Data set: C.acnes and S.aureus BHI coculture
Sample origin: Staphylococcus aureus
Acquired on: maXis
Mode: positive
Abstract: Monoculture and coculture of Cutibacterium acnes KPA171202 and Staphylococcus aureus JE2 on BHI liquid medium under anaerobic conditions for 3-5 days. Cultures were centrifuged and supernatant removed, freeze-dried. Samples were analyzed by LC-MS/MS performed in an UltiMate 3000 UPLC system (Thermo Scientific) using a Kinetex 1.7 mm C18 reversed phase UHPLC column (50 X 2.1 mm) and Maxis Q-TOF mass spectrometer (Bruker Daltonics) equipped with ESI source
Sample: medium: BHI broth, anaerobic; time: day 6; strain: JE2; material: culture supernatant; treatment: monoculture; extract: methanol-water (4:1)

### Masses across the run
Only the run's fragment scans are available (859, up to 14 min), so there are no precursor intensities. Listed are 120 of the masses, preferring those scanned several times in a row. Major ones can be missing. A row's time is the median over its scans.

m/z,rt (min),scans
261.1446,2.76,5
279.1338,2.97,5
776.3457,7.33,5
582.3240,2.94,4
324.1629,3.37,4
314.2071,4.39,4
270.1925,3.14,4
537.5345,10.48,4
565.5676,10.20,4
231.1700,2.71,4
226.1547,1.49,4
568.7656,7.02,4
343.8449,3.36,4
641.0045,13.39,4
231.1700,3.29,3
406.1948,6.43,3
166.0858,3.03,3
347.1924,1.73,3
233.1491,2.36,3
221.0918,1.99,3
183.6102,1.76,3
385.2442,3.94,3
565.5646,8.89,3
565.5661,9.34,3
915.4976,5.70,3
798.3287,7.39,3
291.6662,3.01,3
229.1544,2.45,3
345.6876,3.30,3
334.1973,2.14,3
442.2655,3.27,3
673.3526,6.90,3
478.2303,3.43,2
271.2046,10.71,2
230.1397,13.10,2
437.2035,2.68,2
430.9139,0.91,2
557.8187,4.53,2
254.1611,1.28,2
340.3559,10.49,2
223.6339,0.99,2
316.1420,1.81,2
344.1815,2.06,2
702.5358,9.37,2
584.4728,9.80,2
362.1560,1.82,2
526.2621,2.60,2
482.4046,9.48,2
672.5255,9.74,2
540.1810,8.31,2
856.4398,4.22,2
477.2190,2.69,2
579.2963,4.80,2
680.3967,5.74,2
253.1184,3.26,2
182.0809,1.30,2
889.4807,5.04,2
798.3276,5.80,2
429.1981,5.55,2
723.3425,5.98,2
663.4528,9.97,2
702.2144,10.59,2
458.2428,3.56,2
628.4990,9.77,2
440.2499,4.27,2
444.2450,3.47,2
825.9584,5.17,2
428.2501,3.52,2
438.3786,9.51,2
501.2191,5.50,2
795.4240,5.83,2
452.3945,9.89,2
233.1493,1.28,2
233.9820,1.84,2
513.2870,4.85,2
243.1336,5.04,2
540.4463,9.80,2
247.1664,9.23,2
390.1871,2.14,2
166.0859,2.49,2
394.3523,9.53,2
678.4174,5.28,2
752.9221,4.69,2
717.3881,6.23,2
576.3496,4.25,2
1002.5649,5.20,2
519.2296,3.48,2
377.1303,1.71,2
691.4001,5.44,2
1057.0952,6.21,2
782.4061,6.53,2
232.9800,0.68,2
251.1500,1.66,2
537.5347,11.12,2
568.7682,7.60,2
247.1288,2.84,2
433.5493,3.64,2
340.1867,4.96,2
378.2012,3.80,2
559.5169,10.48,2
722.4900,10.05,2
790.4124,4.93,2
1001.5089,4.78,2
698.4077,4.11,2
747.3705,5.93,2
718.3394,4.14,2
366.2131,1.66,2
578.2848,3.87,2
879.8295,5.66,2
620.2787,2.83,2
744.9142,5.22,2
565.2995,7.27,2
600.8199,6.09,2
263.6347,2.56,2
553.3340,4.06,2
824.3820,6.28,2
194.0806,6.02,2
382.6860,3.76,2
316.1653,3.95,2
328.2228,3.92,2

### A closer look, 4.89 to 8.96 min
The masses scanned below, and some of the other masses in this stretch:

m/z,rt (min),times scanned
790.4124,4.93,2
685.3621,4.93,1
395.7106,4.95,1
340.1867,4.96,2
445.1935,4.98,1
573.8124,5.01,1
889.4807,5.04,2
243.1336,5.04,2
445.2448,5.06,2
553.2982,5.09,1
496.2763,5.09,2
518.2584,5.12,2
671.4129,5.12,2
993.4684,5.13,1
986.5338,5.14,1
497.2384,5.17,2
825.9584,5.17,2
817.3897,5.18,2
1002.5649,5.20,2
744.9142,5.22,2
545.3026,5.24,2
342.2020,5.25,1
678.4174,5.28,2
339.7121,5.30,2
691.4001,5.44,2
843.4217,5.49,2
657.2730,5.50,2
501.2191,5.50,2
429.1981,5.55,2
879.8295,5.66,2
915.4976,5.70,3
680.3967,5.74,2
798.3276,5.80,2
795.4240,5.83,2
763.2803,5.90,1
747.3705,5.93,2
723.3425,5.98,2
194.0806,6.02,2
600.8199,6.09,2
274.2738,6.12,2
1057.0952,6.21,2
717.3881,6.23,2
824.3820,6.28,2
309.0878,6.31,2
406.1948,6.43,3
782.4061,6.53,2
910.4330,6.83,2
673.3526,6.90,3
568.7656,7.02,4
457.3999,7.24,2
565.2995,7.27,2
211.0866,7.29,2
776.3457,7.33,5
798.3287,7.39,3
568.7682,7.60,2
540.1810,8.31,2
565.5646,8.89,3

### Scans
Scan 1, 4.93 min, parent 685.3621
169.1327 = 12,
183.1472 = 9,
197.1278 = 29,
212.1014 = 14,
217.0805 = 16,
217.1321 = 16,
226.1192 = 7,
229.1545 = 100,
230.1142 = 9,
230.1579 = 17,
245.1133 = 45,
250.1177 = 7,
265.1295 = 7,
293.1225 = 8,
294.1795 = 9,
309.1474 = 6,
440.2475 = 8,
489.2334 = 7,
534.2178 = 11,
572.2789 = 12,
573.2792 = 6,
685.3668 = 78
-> By mass alone: 169.1327 C9H17N2O+.

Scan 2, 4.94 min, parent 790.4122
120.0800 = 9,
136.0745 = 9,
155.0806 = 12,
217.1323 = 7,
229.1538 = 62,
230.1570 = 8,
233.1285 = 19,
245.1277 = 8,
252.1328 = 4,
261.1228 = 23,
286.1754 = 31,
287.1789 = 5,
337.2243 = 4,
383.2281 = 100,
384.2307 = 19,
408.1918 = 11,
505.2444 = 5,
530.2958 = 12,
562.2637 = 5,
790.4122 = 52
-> [M+H]+ of C41H55N7O9; probably CCC(C)C(NC(=O)C1CCCN1C(=O)CNC(=O)C1CCCN1C(=O)C(Cc1ccccc1)NC(=O)C1CCCN1C(=O)C(N)Cc1ccc(O)cc1)C(=O)O or a near isomer.
Assigned peaks:
120.0800: C8H10N+
136.0745: C8H10NO+
155.0806: C7H11N2O2+
217.1323: C13H17N2O+
229.1538: C11H21N2O3+
245.1277: C14H17N2O2+
252.1328: C12H18N3O3+
261.1228: C14H17N2O3+
383.2281: C18H31N4O5+
530.2958: C27H40N5O6+
562.2637: C30H36N5O6+
790.4122: precursor

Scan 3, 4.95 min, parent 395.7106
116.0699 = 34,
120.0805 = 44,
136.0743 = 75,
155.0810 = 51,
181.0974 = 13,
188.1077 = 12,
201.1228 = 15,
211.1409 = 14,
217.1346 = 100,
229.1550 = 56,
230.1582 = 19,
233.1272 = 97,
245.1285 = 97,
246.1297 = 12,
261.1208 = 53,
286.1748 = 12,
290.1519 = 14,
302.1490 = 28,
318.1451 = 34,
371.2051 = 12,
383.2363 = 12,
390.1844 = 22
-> By mass alone: 155.0810 C7H11N2O2+, 120.0805 C8H10N+, 116.0699 C5H10NO2+.

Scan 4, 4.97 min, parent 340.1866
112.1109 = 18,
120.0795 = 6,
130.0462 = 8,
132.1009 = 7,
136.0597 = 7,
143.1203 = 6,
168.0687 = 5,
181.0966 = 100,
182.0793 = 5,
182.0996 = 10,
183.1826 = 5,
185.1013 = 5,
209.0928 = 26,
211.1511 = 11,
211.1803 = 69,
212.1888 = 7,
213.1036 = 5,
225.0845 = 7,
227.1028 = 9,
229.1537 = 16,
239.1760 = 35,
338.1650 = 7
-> C16H26N3O5+; most likely C16H25N3O5 as [M+H]+. No structure assigned.
Assigned peaks:
112.1109: C7H14N+
120.0795: C8H10N+
132.1009: C6H14NO2+
136.0597: C4H10NO4+
181.0966: C9H13N2O2+
209.0928: C13H11N3+•
211.1803: C12H23N2O+
229.1537: C11H21N2O3+

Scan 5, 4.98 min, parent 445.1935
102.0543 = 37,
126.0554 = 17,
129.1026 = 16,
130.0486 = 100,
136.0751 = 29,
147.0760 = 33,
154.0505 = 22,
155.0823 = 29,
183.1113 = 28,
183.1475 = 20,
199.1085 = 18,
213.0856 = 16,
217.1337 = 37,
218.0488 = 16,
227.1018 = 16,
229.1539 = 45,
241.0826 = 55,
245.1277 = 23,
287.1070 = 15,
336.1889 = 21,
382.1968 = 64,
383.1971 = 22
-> By mass alone: 147.0760 C5H11N2O3+, 136.0751 C8H10NO+, 130.0486 C5H8NO3+, 102.0543 C4H8NO2+.

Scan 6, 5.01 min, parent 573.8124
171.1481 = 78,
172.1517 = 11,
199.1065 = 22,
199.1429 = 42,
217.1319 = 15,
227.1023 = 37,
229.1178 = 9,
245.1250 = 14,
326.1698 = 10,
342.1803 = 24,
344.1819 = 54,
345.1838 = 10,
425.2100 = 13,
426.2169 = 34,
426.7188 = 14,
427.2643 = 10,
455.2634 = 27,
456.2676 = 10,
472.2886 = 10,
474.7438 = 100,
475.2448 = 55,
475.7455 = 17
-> No annotation.

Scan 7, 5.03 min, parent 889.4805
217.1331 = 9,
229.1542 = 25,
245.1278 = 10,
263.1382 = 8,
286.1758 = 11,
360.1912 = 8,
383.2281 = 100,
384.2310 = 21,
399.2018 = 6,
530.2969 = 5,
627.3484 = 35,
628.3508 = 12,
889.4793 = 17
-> [M+H]+ of C46H64N8O10; a weak lead is CCC(C)C(NC(=O)C1CCCN1C(=O)CNC(=O)C1CCCN1C(=O)C(Cc1ccccc1)NC(=O)C1CCCN1C(=O)C(Cc1ccc(O)cc1)NC(=O)C(N)C(C)C)C(=O)O or something close to it. Likely class: Carboxylic acids and derivatives.
Assigned peaks:
217.1331: C13H17N2O+
229.1542: C11H21N2O3+
245.1278: C14H17N2O2+
263.1382: C14H19N2O3+
889.4793: precursor
Structure candidates for C46H64N8O10 [M+H]+, most likely first:
0.38 CCC(C)C(NC(=O)C1CCCN1C(=O)CNC(=O)C1CCCN1C(=O)C(Cc1ccccc1)NC(=O)C1CCCN1C(=O)C(Cc1ccc(O)cc1)NC(=O)C(N)C(C)C)C(=O)O
0.62 something else

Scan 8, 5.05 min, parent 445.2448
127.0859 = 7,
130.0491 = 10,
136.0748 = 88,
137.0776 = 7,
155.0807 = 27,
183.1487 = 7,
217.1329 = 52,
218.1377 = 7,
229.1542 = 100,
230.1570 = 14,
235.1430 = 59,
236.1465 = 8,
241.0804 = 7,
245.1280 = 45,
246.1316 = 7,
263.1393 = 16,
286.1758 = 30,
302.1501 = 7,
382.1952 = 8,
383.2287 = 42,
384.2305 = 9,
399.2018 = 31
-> Mass differences fit C2H6O to 399.2018. By mass alone: 155.0807 C7H11N2O2+, 130.0491 C5H8NO3+, 127.0859 C6H11N2O+.

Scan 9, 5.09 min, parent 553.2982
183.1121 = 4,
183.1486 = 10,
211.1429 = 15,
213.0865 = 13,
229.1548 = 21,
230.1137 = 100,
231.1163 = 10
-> Tentative composition C25H41N6O8+.
Assigned peaks:
183.1121: C9H15N2O2+
183.1486: C10H19N2O+
211.1429: C11H19N2O2+

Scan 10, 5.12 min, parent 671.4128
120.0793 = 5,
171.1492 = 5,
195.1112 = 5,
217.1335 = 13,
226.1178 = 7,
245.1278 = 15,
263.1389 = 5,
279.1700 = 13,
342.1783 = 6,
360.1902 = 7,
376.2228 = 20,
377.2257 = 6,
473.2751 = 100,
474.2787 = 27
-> [M+H]+ of C35H54N6O7; a weak lead is CC(C)CC(NC(=O)C(Cc1ccccc1)NC(=O)C1CCCN1C(=O)C1CCCN1C(=O)C(NC(=O)C(N)C(C)C)C(C)C)C(=O)O or something close to it. Likely class: Polypeptides.
Assigned peaks:
120.0793: C8H10N+
171.1492: C9H19N2O+
195.1112: C10H15N2O2+
217.1335: C13H17N2O+
226.1178: C10H16N3O3+
245.1278: C14H17N2O2+
263.1389: C14H19N2O3+
279.1700: C15H23N2O3+
360.1902: C19H26N3O4+

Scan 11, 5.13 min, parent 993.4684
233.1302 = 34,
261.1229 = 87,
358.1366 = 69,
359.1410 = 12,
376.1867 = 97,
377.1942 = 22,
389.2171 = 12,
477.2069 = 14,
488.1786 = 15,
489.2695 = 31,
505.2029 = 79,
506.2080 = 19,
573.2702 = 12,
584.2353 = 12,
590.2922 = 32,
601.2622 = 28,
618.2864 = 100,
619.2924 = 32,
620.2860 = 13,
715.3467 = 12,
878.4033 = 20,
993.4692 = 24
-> C47H65N10O14+; most likely C47H64N10O14 as [M+H]+. No structure assigned.
Assigned peaks:
261.1229: C14H17N2O3+
993.4692: precursor

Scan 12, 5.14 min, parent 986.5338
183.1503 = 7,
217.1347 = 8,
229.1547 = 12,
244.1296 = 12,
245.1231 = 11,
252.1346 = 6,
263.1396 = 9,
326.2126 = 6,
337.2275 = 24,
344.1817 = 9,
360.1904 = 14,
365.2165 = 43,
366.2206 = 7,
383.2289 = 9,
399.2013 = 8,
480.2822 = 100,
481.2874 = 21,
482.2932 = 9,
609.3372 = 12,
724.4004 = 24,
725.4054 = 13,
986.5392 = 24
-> [M+H]+ of C51H71N9O11; a weak lead is CCC(C)C(NC(=O)C1CCCN1C(=O)CNC(=O)C1CCCN1C(=O)C(Cc1ccccc1)NC(=O)C1CCCN1C(=O)C(Cc1ccc(O)cc1)NC(=O)C(N)C(C)C)C(=O)N1CCCC1C(=O)O or something close to it. Likely class: Carboxylic acids and derivatives.
Assigned peaks:
229.1547: C11H21N2O3+
244.1296: C11H14N7+
245.1231: C9H17N4O4+
326.2126: C10H28N7O5+
344.1817: C16H22N7O2+
986.5392: precursor

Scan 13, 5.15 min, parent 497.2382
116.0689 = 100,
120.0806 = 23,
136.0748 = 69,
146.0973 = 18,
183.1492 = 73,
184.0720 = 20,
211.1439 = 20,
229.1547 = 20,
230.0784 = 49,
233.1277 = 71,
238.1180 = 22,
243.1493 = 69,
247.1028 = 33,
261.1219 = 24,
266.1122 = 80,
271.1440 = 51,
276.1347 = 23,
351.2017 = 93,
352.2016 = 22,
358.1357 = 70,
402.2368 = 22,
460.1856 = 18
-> By mass alone: 120.0806 C8H10N+.

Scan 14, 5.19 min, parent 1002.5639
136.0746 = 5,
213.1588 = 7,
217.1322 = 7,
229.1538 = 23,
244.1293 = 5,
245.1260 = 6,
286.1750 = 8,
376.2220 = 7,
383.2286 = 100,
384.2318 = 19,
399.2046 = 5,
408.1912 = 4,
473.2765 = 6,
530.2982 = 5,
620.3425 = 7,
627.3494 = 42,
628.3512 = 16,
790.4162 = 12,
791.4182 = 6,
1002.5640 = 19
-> C52H76N9O11+; most likely C52H75N9O11 as [M+H]+. No structure assigned.
Assigned peaks:
136.0746: C8H10NO+
213.1588: C11H21N2O2+
217.1322: C13H17N2O+
229.1538: C11H21N2O3+
244.1293: C11H14N7+
399.2046: C26H27N2O2+
1002.5640: precursor

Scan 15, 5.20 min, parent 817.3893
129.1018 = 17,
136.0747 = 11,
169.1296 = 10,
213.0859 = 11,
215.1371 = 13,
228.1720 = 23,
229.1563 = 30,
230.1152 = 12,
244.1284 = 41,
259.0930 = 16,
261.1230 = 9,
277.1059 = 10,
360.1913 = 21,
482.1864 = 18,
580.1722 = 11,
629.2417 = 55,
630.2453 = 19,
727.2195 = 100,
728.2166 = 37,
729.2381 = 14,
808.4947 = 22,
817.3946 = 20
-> By mass alone: 129.1018 C6H13N2O+.

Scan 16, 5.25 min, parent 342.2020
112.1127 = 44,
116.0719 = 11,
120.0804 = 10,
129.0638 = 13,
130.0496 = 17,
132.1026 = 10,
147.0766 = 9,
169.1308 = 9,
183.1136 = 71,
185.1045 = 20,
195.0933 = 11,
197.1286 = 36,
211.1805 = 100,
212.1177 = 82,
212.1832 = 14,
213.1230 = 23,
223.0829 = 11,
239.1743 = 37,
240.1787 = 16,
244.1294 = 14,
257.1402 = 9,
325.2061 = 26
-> C16H28N3O5+; most likely C16H27N3O5 as [M+H]+. No structure assigned.
Assigned peaks:
120.0804: C8H10N+
130.0496: C5H8NO3+
147.0766: C5H11N2O3+
211.1805: C12H23N2O+
212.1177: C13H14N3+
223.0829: C11H13NO4+•
239.1743: C13H23N2O2+

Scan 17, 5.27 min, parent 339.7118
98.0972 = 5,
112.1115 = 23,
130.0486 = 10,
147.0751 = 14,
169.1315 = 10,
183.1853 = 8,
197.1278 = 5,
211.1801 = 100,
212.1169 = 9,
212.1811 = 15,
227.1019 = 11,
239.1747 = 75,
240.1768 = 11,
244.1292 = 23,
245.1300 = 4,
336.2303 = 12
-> By mass alone: 130.0486 C5H8NO3+, 112.1115 C7H14N+.

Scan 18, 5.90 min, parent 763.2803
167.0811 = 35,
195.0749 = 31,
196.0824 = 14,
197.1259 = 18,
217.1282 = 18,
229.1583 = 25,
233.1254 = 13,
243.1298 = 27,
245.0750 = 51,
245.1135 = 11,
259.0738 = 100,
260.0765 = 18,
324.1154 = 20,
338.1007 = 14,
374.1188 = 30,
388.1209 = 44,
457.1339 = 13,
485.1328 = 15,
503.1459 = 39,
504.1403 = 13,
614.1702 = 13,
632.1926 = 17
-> By mass alone: 167.0811 C8H11N2O2+.

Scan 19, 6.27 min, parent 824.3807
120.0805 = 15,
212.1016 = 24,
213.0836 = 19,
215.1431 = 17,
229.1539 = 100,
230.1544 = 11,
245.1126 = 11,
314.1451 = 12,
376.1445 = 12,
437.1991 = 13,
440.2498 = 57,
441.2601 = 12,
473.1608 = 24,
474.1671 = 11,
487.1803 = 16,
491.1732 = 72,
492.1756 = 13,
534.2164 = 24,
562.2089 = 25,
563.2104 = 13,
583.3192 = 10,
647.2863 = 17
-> By mass alone: 120.0805 C8H10N+.

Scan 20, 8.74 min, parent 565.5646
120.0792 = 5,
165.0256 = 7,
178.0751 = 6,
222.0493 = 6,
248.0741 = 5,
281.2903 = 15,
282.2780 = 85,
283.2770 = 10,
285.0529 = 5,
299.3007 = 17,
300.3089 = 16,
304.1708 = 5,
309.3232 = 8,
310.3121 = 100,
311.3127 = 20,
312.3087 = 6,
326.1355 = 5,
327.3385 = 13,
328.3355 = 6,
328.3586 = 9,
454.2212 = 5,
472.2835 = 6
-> The ion is C36H73N2O2+. This scan alone may not settle the call.

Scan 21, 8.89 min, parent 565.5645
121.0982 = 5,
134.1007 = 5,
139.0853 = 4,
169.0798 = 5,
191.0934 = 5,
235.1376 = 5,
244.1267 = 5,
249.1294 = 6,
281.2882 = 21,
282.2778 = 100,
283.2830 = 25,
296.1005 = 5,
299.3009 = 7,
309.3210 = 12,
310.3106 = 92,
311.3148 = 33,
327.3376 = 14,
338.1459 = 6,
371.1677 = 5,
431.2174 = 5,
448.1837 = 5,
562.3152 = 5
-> The ion is C36H73N2O2+. This scan alone may not settle the call.

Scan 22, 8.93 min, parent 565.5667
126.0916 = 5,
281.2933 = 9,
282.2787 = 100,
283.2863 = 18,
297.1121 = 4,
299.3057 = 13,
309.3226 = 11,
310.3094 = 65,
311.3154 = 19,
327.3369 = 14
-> [M+H]+ of C36H72N2O2; probably N-[2-(hexadecanoylamino)ethyl]octadecanamide, CCCCCCCCCCCCCCCCCC(=O)NCCNC(=O)CCCCCCCCCCCCCCC or a near isomer.
Assigned peaks:
126.0916: C7H12NO+
281.2933: C18H37N2+
282.2787: C18H36NO+
299.3057: C18H39N2O+
310.3094: C20H40NO+
327.3369: C20H43N2O+

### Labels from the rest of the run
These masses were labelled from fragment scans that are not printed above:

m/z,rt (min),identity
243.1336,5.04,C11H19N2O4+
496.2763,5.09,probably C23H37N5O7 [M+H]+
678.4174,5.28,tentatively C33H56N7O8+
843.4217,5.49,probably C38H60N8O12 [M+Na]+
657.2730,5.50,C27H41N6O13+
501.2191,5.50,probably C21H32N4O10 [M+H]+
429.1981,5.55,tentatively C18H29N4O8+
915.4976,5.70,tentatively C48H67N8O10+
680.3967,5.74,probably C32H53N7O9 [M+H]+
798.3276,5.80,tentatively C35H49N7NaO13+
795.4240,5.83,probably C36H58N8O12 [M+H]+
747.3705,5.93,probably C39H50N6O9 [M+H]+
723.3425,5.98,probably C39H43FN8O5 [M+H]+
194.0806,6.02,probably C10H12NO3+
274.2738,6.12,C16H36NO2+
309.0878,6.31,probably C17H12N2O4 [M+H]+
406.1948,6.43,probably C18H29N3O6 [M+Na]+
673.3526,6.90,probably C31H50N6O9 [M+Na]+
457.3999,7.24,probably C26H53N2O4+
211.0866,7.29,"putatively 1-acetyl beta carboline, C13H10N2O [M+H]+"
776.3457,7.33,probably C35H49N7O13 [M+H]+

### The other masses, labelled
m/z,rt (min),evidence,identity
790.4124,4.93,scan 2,"likely CCC(C)C(NC(=O)C1CCCN1C(=O)CNC(=O)C1CCCN1C(=O)C(Cc1ccccc1)NC(=O)C1CCCN1C(=O)C(N)Cc1ccc(O)cc1)C(=O)O or an isomer, C41H55N7O9 [M+H]+"
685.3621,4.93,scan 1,unknown
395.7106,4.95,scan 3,unknown
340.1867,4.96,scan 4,probably C16H25N3O5 [M+H]+
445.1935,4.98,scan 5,unknown
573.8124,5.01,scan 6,unknown
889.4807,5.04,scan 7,"tentatively CCC(C)C(NC(=O)C1CCCN1C(=O)CNC(=O)C1CCCN1C(=O)C(Cc1ccccc1)NC(=O)C1CCCN1C(=O)C(Cc1ccc(O)cc1)NC(=O)C(N)C(C)C)C(=O)O or an isomer, C46H64N8O10 [M+H]+"
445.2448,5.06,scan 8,unknown
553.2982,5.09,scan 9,tentatively C25H41N6O8+
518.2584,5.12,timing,probably [M+Na]+ of the molecule that gives 496.2763 (C23H37N5O7)
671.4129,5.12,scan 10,"tentatively CC(C)CC(NC(=O)C(Cc1ccccc1)NC(=O)C1CCCN1C(=O)C1CCCN1C(=O)C(NC(=O)C(N)C(C)C)C(C)C)C(=O)O or an isomer, C35H54N6O7 [M+H]+"
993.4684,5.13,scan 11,probably C47H64N10O14 [M+H]+
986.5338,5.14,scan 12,"tentatively CCC(C)C(NC(=O)C1CCCN1C(=O)CNC(=O)C1CCCN1C(=O)C(Cc1ccccc1)NC(=O)C1CCCN1C(=O)C(Cc1ccc(O)cc1)NC(=O)C(N)C(C)C)C(=O)N1CCCC1C(=O)O or an isomer, C51H71N9O11 [M+H]+"
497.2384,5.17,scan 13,unknown
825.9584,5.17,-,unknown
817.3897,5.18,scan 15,unknown
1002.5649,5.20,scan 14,probably C52H75N9O11 [M+H]+
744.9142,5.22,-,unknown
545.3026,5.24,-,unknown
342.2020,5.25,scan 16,probably C16H27N3O5 [M+H]+
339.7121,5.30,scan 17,unknown
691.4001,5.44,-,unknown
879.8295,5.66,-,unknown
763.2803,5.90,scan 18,unknown
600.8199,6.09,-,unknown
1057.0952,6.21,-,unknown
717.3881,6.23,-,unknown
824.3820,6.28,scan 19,unknown
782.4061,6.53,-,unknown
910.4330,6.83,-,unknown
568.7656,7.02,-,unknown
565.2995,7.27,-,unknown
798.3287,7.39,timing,probably [M+Na]+ of the molecule that gives 776.3457 (C35H49N7O13)
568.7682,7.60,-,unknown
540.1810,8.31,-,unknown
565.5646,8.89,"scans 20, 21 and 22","likely N-[2-(hexadecanoylamino)ethyl]octadecanamide or an isomer, C36H72N2O2 [M+H]+, usually a lab contaminant"

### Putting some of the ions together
- At 5.09 min, 2 masses probably come from one molecule, C23H37N5O7: 496.2763 [M+H]+ and 518.2584 [M+Na]+.
- At 7.33 min, 2 masses probably come from one molecule, C35H49N7O13: 776.3457 [M+H]+ and 798.3287 [M+Na]+.